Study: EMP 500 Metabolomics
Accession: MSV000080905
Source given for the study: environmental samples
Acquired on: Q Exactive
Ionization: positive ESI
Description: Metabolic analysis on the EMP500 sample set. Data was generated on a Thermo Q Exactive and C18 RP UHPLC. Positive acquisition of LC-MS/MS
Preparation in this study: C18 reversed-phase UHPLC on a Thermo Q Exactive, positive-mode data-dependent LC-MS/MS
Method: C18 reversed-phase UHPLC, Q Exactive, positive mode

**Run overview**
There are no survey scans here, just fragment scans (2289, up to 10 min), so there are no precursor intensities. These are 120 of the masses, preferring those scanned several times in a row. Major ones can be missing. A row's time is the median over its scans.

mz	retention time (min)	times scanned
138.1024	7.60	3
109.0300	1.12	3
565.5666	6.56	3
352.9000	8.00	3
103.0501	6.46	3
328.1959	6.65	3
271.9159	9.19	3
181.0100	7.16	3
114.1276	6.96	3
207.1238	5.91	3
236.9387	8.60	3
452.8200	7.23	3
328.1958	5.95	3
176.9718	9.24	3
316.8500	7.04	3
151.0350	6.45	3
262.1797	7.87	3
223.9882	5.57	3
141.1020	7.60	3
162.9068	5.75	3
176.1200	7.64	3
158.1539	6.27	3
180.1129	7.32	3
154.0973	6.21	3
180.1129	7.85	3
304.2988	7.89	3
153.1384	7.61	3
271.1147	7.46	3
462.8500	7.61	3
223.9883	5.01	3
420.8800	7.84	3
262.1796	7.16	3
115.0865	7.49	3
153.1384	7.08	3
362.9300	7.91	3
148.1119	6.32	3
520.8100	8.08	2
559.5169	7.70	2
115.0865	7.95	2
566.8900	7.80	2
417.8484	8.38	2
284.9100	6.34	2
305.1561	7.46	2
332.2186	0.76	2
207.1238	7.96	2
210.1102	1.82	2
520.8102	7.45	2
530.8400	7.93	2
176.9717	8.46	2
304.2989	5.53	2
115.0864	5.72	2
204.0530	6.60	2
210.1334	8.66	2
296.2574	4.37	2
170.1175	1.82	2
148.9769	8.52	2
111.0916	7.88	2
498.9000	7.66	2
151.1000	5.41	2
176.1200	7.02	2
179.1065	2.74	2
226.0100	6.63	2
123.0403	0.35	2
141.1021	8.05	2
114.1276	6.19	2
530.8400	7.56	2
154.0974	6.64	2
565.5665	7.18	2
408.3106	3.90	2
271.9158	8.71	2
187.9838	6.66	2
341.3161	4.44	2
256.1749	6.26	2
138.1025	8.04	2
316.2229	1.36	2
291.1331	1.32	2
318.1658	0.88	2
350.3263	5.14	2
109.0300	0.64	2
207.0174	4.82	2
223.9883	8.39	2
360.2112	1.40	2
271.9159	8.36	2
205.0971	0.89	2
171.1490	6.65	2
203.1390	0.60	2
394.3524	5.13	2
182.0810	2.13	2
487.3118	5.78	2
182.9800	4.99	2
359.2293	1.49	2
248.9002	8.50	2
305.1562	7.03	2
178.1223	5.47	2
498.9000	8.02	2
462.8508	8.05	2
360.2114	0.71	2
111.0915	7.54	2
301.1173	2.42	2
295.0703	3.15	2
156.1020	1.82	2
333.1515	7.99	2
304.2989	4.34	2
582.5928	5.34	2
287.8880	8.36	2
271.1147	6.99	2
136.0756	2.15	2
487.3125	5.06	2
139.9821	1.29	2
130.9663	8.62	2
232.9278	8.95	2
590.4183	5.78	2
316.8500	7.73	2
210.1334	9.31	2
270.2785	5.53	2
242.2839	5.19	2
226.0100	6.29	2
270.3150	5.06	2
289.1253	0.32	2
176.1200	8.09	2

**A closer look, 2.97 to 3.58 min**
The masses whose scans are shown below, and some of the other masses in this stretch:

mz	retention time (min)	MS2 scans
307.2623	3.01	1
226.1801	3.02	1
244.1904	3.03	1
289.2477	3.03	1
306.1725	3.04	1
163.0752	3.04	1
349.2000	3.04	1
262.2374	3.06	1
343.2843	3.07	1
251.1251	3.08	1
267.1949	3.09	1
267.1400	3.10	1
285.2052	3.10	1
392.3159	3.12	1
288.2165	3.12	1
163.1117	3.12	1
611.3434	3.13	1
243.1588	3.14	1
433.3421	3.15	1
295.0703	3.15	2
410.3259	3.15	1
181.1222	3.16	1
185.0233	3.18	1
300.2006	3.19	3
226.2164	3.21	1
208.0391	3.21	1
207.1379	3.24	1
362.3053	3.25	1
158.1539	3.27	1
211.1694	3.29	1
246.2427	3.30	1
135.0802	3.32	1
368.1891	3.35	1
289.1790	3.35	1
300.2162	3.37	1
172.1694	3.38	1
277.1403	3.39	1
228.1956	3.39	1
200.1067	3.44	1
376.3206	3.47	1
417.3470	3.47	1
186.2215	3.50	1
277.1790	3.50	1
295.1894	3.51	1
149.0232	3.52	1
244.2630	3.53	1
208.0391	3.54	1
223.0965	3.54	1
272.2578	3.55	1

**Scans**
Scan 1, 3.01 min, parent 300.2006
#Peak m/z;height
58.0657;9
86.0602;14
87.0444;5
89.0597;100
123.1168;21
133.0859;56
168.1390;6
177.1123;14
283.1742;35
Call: Likely Hexaethylene glycol, OCCOCCOCCOCCOCCOCCO (C12H26O7, [M+NH4]+). Estimated probability 0.80.
Peaks:
  87.0444 = C4H7O2+
  89.0597 = C4H9O2+
  123.1168 = C9H15+
  133.0859 = C6H13O3+
  168.1390 = C10H18NO+
  283.1742 = C12H27O7+
Ranked candidates for C12H26O7 [M+NH4]+:
  Hexaethylene glycol, OCCOCCOCCOCCOCCOCCO 80%
  other 20%

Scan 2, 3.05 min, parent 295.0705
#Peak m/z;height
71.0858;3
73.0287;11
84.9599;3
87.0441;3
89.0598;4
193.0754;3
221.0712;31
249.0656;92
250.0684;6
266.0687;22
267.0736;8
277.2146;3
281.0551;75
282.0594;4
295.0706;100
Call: Composition C16H11N2O4+; not identified further. Estimated probability 0.99.
Peaks:
  221.0712 = C14H9N2O+
  249.0656 = C15H9N2O2+
  266.0687 = C15H10N2O3+•
  281.0551 = C15H9N2O4+
  295.0706 = C16H11N2O4+ (precursor)

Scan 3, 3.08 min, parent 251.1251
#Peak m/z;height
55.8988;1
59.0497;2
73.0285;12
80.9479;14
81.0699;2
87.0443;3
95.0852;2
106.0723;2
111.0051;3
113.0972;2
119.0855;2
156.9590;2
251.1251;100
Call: Best ion formula, uncertain: C12H20NaO4+. Another ion of the same compound would help confirm this. Estimated probability 0.77.
Peaks:
  59.0497 = C3H7O+
  73.0285 = C3H5O2+
  81.0699 = C6H9+
  87.0443 = C4H7O2+
  95.0852 = C7H11+
  111.0051 = C3H4NaO3+
  119.0855 = C9H11+
  251.1251 = C12H20NaO4+ (precursor)

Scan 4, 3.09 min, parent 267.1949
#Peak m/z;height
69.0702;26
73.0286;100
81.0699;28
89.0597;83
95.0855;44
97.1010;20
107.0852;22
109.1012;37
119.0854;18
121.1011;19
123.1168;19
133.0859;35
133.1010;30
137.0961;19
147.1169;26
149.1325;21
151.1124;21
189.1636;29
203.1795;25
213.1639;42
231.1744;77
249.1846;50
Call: C16H27O3+; most likely C16H26O3 as [M+H]+. No structure assigned. Estimated probability 0.91.
Peaks:
  69.0702 = C5H9+
  73.0286 = C3H5O2+
  81.0699 = C6H9+
  95.0855 = C7H11+
  97.1010 = C7H13+
  107.0852 = C8H11+
  109.1012 = C8H13+
  119.0854 = C9H11+
  121.1011 = C9H13+
  123.1168 = C9H15+
  133.1010 = C10H13+
  137.0961 = C9H13O+
  147.1169 = C11H15+
  149.1325 = C11H17+
  151.1124 = C10H15O+
  189.1636 = C14H21+
  203.1795 = C15H23+
  213.1639 = C16H21+
  231.1744 = C16H23O+
  249.1846 = C16H25O2+
Ranked candidates for C16H26O3 [M+H]+:
  16-methyl-1-oxacyclohexadec-3-ene-2,5-dione, CC1CCCCCCCCCCC(=O)C=CC(=O)O1 41%
  1-oxacycloheptadec-14-ene-2,17-dione, O=C1CC=CCCCCCCCCCCCC(=O)O1 18%
  Aspermytin A, CC1CCC2C(C=CC(C)(O)C2(C)C(=O)CCO)C1 5%
  other 36%

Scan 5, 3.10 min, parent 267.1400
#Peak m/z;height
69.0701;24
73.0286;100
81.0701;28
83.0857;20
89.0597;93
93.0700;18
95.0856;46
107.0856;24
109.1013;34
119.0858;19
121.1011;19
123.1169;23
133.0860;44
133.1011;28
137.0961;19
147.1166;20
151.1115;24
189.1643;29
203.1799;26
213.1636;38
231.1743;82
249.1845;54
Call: Fragments with one fitting formula: 151.1115 C10H15O+, 147.1166 C11H15+, 137.0961 C9H13O+, 133.1011 C10H13+, 123.1169 C9H15+, 121.1011 C9H13+, 119.0858 C9H11+, 109.1013 C8H13+, 107.0856 C8H11+, 95.0856 C7H11+, 93.0700 C7H9+, 89.0597 C4H9O2+, 83.0857 C6H11+, 81.0701 C6H9+, 73.0286 C3H5O2+, 69.0701 C5H9+. Commonly read as 89.0597 (polyethylene glycol unit), though other structures fit.

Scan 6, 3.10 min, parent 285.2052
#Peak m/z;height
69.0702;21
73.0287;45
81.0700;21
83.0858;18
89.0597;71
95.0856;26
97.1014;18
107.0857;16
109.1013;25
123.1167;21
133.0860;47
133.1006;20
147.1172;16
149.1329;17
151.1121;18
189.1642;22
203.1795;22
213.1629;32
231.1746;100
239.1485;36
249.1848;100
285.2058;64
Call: C16H29O4+; most likely C16H28O4 as [M+H]+. No structure assigned. Estimated probability 0.84.
Peaks:
  69.0702 = C5H9+
  73.0287 = C3H5O2+
  81.0700 = C6H9+
  83.0858 = C6H11+
  95.0856 = C7H11+
  97.1014 = C7H13+
  107.0857 = C8H11+
  109.1013 = C8H13+
  123.1167 = C9H15+
  133.1006 = C10H13+
  147.1172 = C11H15+
  149.1329 = C11H17+
  151.1121 = C10H15O+
  189.1642 = C14H21+
  203.1795 = C15H23+
  213.1629 = C16H21+
  231.1746 = C16H23O+
  249.1848 = C16H25O2+
  285.2058 = C16H29O4+ (precursor)

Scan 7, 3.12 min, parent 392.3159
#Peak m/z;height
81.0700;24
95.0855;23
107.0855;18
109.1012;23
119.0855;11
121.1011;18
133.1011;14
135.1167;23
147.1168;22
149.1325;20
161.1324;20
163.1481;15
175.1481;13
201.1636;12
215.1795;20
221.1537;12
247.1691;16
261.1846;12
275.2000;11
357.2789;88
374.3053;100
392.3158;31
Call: Composition C24H42NO3+; not identified further. Estimated probability 1.00. Likely class: Steroids and steroid derivatives.
Peaks:
  81.0700 = C6H9+
  95.0855 = C7H11+
  107.0855 = C8H11+
  109.1012 = C8H13+
  119.0855 = C9H11+
  121.1011 = C9H13+
  133.1011 = C10H13+
  135.1167 = C10H15+
  147.1168 = C11H15+
  149.1325 = C11H17+
  161.1324 = C12H17+
  163.1481 = C12H19+
  175.1481 = C13H19+
  201.1636 = C15H21+
  215.1795 = C16H23+
  221.1537 = C14H21O2+
  247.1691 = C16H23O2+
  261.1846 = C17H25O2+
  275.2000 = C18H27O2+
  357.2789 = C24H37O2+
  374.3053 = C24H40NO2+
  392.3158 = C24H42NO3+ (precursor)

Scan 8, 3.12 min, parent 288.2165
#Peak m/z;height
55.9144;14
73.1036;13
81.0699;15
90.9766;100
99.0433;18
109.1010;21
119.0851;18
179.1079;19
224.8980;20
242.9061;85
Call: Best ion formula, uncertain: C15H30NO4+. This scan alone may not settle the call. Some main peaks are unassigned, so the spectrum may be mixed.

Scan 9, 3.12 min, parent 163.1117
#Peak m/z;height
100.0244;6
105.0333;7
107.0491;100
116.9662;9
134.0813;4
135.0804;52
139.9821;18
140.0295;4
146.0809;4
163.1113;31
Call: Composition C11H15O+; not identified further. Estimated probability 0.95.
Peaks:
  105.0333 = C7H5O+
  107.0491 = C7H7O+
  135.0804 = C9H11O+
  163.1113 = C11H15O+ (precursor)

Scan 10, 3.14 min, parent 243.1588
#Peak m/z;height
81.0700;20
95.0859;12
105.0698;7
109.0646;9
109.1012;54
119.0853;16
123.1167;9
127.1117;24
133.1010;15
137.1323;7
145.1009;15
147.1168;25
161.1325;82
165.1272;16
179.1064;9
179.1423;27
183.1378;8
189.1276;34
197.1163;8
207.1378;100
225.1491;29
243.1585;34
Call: C13H23O4+; most likely C13H22O4 as [M+H]+. No structure assigned. Estimated probability 0.89.
Peaks:
  81.0700 = C6H9+
  95.0859 = C7H11+
  105.0698 = C8H9+
  109.0646 = C7H9O+
  109.1012 = C8H13+
  119.0853 = C9H11+
  123.1167 = C9H15+
  127.1117 = C8H15O+
  133.1010 = C10H13+
  137.1323 = C10H17+
  145.1009 = C11H13+
  147.1168 = C11H15+
  161.1325 = C12H17+
  165.1272 = C11H17O+
  179.1064 = C11H15O2+
  179.1423 = C12H19O+
  183.1378 = C11H19O2+
  189.1276 = C13H17O+
  197.1163 = C11H17O3+
  207.1378 = C13H19O2+
  225.1491 = C13H21O3+
  243.1585 = C13H23O4+ (precursor)

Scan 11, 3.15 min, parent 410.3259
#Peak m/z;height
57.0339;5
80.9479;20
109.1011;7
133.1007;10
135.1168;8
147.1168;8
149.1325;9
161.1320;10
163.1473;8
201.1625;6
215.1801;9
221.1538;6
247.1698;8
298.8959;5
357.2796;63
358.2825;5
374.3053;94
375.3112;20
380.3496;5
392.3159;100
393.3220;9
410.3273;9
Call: Composition C24H44NO4+; not identified further. Estimated probability 0.99.
Peaks:
  57.0339 = C3H5O+
  109.1011 = C8H13+
  133.1007 = C10H13+
  135.1168 = C10H15+
  147.1168 = C11H15+
  149.1325 = C11H17+
  161.1320 = C12H17+
  163.1473 = C12H19+
  215.1801 = C16H23+
  221.1538 = C14H21O2+
  357.2796 = C24H37O2+
  374.3053 = C24H40NO2+
  392.3159 = C24H42NO3+
  410.3273 = C24H44NO4+ (precursor)

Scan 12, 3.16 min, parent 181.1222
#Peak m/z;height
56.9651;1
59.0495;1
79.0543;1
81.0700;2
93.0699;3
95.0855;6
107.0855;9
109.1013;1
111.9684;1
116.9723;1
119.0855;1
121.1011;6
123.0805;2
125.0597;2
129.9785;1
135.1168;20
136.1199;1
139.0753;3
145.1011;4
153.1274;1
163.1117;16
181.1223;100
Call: [M+H]+, C11H16O2, CC1(C)CCCC2(C)OC(=O)C=C12, Dihydroactinidiolide [level 2].
Peaks:
  59.0495 = C3H7O+
  81.0700 = C6H9+
  93.0699 = C7H9+
  95.0855 = C7H11+
  107.0855 = C8H11+
  109.1013 = C8H13+
  119.0855 = C9H11+
  121.1011 = C9H13+
  123.0805 = C8H11O+
  125.0597 = C7H9O2+
  135.1168 = C10H15+
  139.0753 = C8H11O2+
  145.1011 = C11H13+
  153.1274 = C10H17O+
  163.1117 = C11H15O+
  181.1223 = C11H17O2+ (precursor)

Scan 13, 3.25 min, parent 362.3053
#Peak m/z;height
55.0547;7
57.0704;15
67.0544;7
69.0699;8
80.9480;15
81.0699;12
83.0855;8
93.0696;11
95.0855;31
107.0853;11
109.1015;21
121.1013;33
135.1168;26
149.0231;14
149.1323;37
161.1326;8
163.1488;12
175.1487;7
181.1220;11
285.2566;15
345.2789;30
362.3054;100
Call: Composition C23H40NO2+; not identified further. Estimated probability 1.00.
Peaks:
  55.0547 = C4H7+
  57.0704 = C4H9+
  67.0544 = C5H7+
  69.0699 = C5H9+
  81.0699 = C6H9+
  83.0855 = C6H11+
  93.0696 = C7H9+
  95.0855 = C7H11+
  107.0853 = C8H11+
  109.1015 = C8H13+
  121.1013 = C9H13+
  135.1168 = C10H15+
  149.1323 = C11H17+
  161.1326 = C12H17+
  163.1488 = C12H19+
  175.1487 = C13H19+
  181.1220 = C11H17O2+
  285.2566 = C21H33+
  345.2789 = C23H37O2+
  362.3054 = C23H40NO2+ (precursor)

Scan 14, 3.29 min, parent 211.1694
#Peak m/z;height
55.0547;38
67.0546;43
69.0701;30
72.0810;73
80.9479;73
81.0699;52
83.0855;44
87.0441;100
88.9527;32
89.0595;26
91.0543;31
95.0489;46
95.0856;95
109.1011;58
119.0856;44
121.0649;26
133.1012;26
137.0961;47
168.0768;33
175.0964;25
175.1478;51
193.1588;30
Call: Composition C13H23O2+; not identified further. Estimated probability 0.99.
Peaks:
  55.0547 = C4H7+
  67.0546 = C5H7+
  69.0701 = C5H9+
  81.0699 = C6H9+
  83.0855 = C6H11+
  87.0441 = C4H7O2+
  91.0543 = C7H7+
  95.0489 = C6H7O+
  95.0856 = C7H11+
  109.1011 = C8H13+
  133.1012 = C10H13+
  137.0961 = C9H13O+
  175.1478 = C13H19+
  193.1588 = C13H21O+

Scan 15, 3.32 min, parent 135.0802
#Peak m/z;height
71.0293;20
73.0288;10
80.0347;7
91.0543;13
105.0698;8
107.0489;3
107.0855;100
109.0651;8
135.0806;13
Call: C9H11O+; most likely C9H10O as [M+H]+. No structure assigned. Estimated probability 0.95.
Peaks:
  91.0543 = C7H7+
  105.0698 = C8H9+
  107.0855 = C8H11+
  109.0651 = C7H9O+
  135.0806 = C9H11O+ (precursor)
Ranked candidates for C9H10O [M+H]+:
  2,4-Dimethylbenzaldehyde, Cc1ccc(C=O)c(C)c1 11%
  3,4-Dimethylbenzaldehyde, Cc1ccc(C=O)cc1C 9%
  3,5-Dimethylbenzaldehyde, Cc1cc(C)cc(C=O)c1 5%
  2,3-Dimethylbenzaldehyde, Cc1cccc(C=O)c1C 4%
  other 71%

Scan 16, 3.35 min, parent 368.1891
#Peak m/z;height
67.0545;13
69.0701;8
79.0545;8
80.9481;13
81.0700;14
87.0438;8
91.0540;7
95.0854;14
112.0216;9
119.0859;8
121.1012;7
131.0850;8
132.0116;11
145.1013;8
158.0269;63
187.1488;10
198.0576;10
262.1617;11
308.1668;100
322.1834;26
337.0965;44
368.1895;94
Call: Composition C19H30NO4S+; not identified further. Estimated probability 0.95.
Peaks:
  67.0545 = C5H7+
  69.0701 = C5H9+
  79.0545 = C6H7+
  81.0700 = C6H9+
  87.0438 = C4H7O2+
  91.0540 = C7H7+
  95.0854 = C7H11+
  112.0216 = C5H6NS+
  119.0859 = C9H11+
  121.1012 = C9H13+
  131.0850 = C10H11+
  132.0116 = C4H6NO2S+
  145.1013 = C11H13+
  158.0269 = C6H8NO2S+
  187.1488 = C14H19+
  198.0576 = C9H12NO2S+
  262.1617 = C16H24NS+
  308.1668 = C17H26NO2S+
  322.1834 = C18H28NO2S+
  368.1895 = C19H30NO4S+ (precursor)

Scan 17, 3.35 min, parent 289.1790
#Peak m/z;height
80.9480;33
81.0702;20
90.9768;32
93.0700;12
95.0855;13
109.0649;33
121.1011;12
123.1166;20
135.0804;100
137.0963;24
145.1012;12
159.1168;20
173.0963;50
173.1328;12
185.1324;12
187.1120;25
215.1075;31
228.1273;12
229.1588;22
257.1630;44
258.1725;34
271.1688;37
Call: Composition C18H25O3+; not identified further. Estimated probability 1.00.
Peaks:
  81.0702 = C6H9+
  93.0700 = C7H9+
  95.0855 = C7H11+
  109.0649 = C7H9O+
  121.1011 = C9H13+
  123.1166 = C9H15+
  135.0804 = C9H11O+
  137.0963 = C9H13O+
  145.1012 = C11H13+
  159.1168 = C12H15+
  173.0963 = C12H13O+
  173.1328 = C13H17+
  185.1324 = C14H17+
  187.1120 = C13H15O+
  215.1075 = C14H15O2+
  229.1588 = C16H21O+
  271.1688 = C18H23O2+

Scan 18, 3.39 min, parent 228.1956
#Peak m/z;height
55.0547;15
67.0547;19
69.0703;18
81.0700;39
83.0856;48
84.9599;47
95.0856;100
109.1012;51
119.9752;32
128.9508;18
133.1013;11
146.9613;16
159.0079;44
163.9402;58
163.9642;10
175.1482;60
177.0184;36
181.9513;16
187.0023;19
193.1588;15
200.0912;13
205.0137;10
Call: Composition C13H26NO2+; not identified further. Estimated probability 1.00.
Peaks:
  55.0547 = C4H7+
  67.0547 = C5H7+
  69.0703 = C5H9+
  81.0700 = C6H9+
  83.0856 = C6H11+
  95.0856 = C7H11+
  109.1012 = C8H13+
  133.1013 = C10H13+
  175.1482 = C13H19+
  193.1588 = C13H21O+

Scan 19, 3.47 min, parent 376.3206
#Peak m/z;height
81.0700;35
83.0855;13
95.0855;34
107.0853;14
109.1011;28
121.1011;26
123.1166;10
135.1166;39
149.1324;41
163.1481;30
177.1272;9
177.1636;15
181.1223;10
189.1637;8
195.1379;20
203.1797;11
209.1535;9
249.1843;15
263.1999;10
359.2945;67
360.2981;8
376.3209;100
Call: Composition C24H42NO2+; not identified further. Estimated probability 1.00.
Peaks:
  81.0700 = C6H9+
  83.0855 = C6H11+
  95.0855 = C7H11+
  107.0853 = C8H11+
  109.1011 = C8H13+
  121.1011 = C9H13+
  123.1166 = C9H15+
  135.1166 = C10H15+
  149.1324 = C11H17+
  163.1481 = C12H19+
  177.1272 = C12H17O+
  177.1636 = C13H21+
  181.1223 = C11H17O2+
  189.1637 = C14H21+
  195.1379 = C12H19O2+
  203.1797 = C15H23+
  209.1535 = C13H21O2+
  249.1843 = C16H25O2+
  263.1999 = C17H27O2+
  359.2945 = C24H39O2+
  376.3209 = C24H42NO2+ (precursor)

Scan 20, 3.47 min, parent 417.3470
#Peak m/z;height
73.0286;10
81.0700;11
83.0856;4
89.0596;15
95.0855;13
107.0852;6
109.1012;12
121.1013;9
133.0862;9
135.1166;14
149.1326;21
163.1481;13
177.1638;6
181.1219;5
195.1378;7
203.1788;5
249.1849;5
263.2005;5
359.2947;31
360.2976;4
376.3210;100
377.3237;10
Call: Composition C26H45N2O2+; not identified further. Another ion of the same compound would help confirm this. Estimated probability 0.91.
Peaks:
  73.0286 = C3H5O2+
  81.0700 = C6H9+
  83.0856 = C6H11+
  95.0855 = C7H11+
  107.0852 = C8H11+
  109.1012 = C8H13+
  121.1013 = C9H13+
  135.1166 = C10H15+
  149.1326 = C11H17+
  163.1481 = C12H19+
  177.1638 = C13H21+
  181.1219 = C11H17O2+
  195.1378 = C12H19O2+
  203.1788 = C15H23+
  249.1849 = C16H25O2+
  263.2005 = C17H27O2+
  359.2947 = C24H39O2+
  376.3210 = C24H42NO2+

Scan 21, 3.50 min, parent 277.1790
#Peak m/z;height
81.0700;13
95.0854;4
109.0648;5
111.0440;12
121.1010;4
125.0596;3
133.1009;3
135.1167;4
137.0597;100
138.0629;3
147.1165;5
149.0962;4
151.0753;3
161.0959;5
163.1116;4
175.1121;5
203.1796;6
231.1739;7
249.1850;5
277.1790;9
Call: Composition C17H25O3+; not identified further. Estimated probability 1.00.
Peaks:
  81.0700 = C6H9+
  95.0854 = C7H11+
  109.0648 = C7H9O+
  111.0440 = C6H7O2+
  135.1167 = C10H15+
  137.0597 = C8H9O2+
  147.1165 = C11H15+
  161.0959 = C11H13O+
  175.1121 = C12H15O+
  203.1796 = C15H23+
  231.1739 = C16H23O+
  249.1850 = C16H25O2+
  277.1790 = C17H25O3+ (precursor)

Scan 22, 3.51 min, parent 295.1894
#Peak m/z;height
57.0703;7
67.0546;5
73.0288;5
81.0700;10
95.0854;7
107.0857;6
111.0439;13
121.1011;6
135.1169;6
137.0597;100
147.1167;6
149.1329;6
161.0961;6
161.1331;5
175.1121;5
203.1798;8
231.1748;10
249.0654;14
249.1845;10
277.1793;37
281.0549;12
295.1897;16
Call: Composition C17H27O4+; not identified further. Estimated probability 0.99.
Peaks:
  57.0703 = C4H9+
  67.0546 = C5H7+
  73.0288 = C3H5O2+
  81.0700 = C6H9+
  95.0854 = C7H11+
  107.0857 = C8H11+
  111.0439 = C6H7O2+
  121.1011 = C9H13+
  135.1169 = C10H15+
  137.0597 = C8H9O2+
  147.1167 = C11H15+
  149.1329 = C11H17+
  161.0961 = C11H13O+
  161.1331 = C12H17+
  175.1121 = C12H15O+
  203.1798 = C15H23+
  231.1748 = C16H23O+
  249.1845 = C16H25O2+
  277.1793 = C17H25O3+
  295.1897 = C17H27O4+ (precursor)

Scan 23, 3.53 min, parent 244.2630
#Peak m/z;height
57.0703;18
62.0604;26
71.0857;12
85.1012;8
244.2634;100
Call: Composition C15H34NO+; not identified further. Estimated probability 1.00.
Peaks:
  57.0703 = C4H9+
  62.0604 = C2H8NO+
  71.0857 = C5H11+
  85.1012 = C6H13+
  244.2634 = C15H34NO+ (precursor)

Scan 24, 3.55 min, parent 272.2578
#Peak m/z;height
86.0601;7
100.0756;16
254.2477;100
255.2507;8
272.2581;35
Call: C16H34NO2+; most likely C16H33NO2 as [M+H]+. No structure assigned. Estimated probability 0.81.
Peaks:
  86.0601 = C4H8NO+
  100.0756 = C5H10NO+
  254.2477 = C16H32NO+
  272.2581 = C16H34NO2+ (precursor)
Ranked candidates for C16H33NO2 [M+H]+:
  CCCCCCCCCCCCN1CCOC(O)C1 (in silico) 11%
  other 89%

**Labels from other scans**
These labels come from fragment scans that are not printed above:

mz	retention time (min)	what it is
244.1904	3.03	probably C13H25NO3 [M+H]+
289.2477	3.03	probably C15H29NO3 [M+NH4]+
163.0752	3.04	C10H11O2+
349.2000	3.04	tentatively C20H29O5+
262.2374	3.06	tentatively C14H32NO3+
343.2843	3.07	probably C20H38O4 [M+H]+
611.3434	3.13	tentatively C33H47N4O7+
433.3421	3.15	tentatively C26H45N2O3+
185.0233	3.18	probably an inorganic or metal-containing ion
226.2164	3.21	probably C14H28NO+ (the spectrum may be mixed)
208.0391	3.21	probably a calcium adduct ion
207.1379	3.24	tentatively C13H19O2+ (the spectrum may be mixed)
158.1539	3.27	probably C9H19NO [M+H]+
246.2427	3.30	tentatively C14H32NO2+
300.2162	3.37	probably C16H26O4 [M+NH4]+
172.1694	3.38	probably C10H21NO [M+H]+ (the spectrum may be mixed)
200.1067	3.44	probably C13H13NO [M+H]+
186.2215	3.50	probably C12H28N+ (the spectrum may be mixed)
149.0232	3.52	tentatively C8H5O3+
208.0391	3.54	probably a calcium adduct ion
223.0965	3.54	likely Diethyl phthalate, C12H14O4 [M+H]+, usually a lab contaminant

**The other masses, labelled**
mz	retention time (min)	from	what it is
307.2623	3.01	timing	probably [M+H-2H2O]+ of the molecule that gives 343.2843 (C20H38O4)
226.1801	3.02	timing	probably [M+H-H2O]+ of the molecule that gives 244.1904 (C13H25NO3)
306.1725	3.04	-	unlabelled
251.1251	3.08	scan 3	tentatively C12H20NaO4+
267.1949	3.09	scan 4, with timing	probably [M+H-H2O]+ of the molecule that gives 285.2052 (C16H28O4)
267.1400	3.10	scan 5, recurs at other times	unlabelled (perhaps background, or a peak's tail)
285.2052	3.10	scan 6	probably C16H28O4 [M+H]+
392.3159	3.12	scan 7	C24H42NO3+
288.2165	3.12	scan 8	tentatively C15H30NO4+ (the spectrum may be mixed)
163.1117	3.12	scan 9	C11H15O+
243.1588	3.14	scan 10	probably C13H22O4 [M+H]+
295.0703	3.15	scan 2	C16H11N2O4+
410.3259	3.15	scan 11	C24H44NO4+
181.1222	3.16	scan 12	putatively Dihydroactinidiolide, C11H16O2 [M+H]+
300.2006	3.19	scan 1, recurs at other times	likely Hexaethylene glycol, C12H26O7 [M+NH4]+, usually a lab contaminant (perhaps background, or a peak's tail)
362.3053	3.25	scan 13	C23H40NO2+
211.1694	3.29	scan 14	C13H23O2+
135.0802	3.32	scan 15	probably C9H10O [M+H]+
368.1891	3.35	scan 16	C19H30NO4S+
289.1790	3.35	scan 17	C18H25O3+
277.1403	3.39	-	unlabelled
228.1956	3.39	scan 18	C13H26NO2+
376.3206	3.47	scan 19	C24H42NO2+
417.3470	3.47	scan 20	probably C26H45N2O2+
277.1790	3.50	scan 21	C17H25O3+
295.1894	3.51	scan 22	C17H27O4+
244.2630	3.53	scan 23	C15H34NO+
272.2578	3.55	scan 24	probably C16H33NO2 [M+H]+

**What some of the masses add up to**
- At 3.03 min, 2 masses probably come from one molecule, C13H25NO3: 244.1904 [M+H]+ and 226.1801 [M+H-H2O]+.
- At 3.07 min, 2 masses probably come from one molecule, C20H38O4: 343.2843 [M+H]+ and 307.2623 [M+H-2H2O]+.
- At 3.10 min, 2 masses probably come from one molecule, C16H28O4: 285.2052 [M+H]+ and 267.1949 [M+H-H2O]+.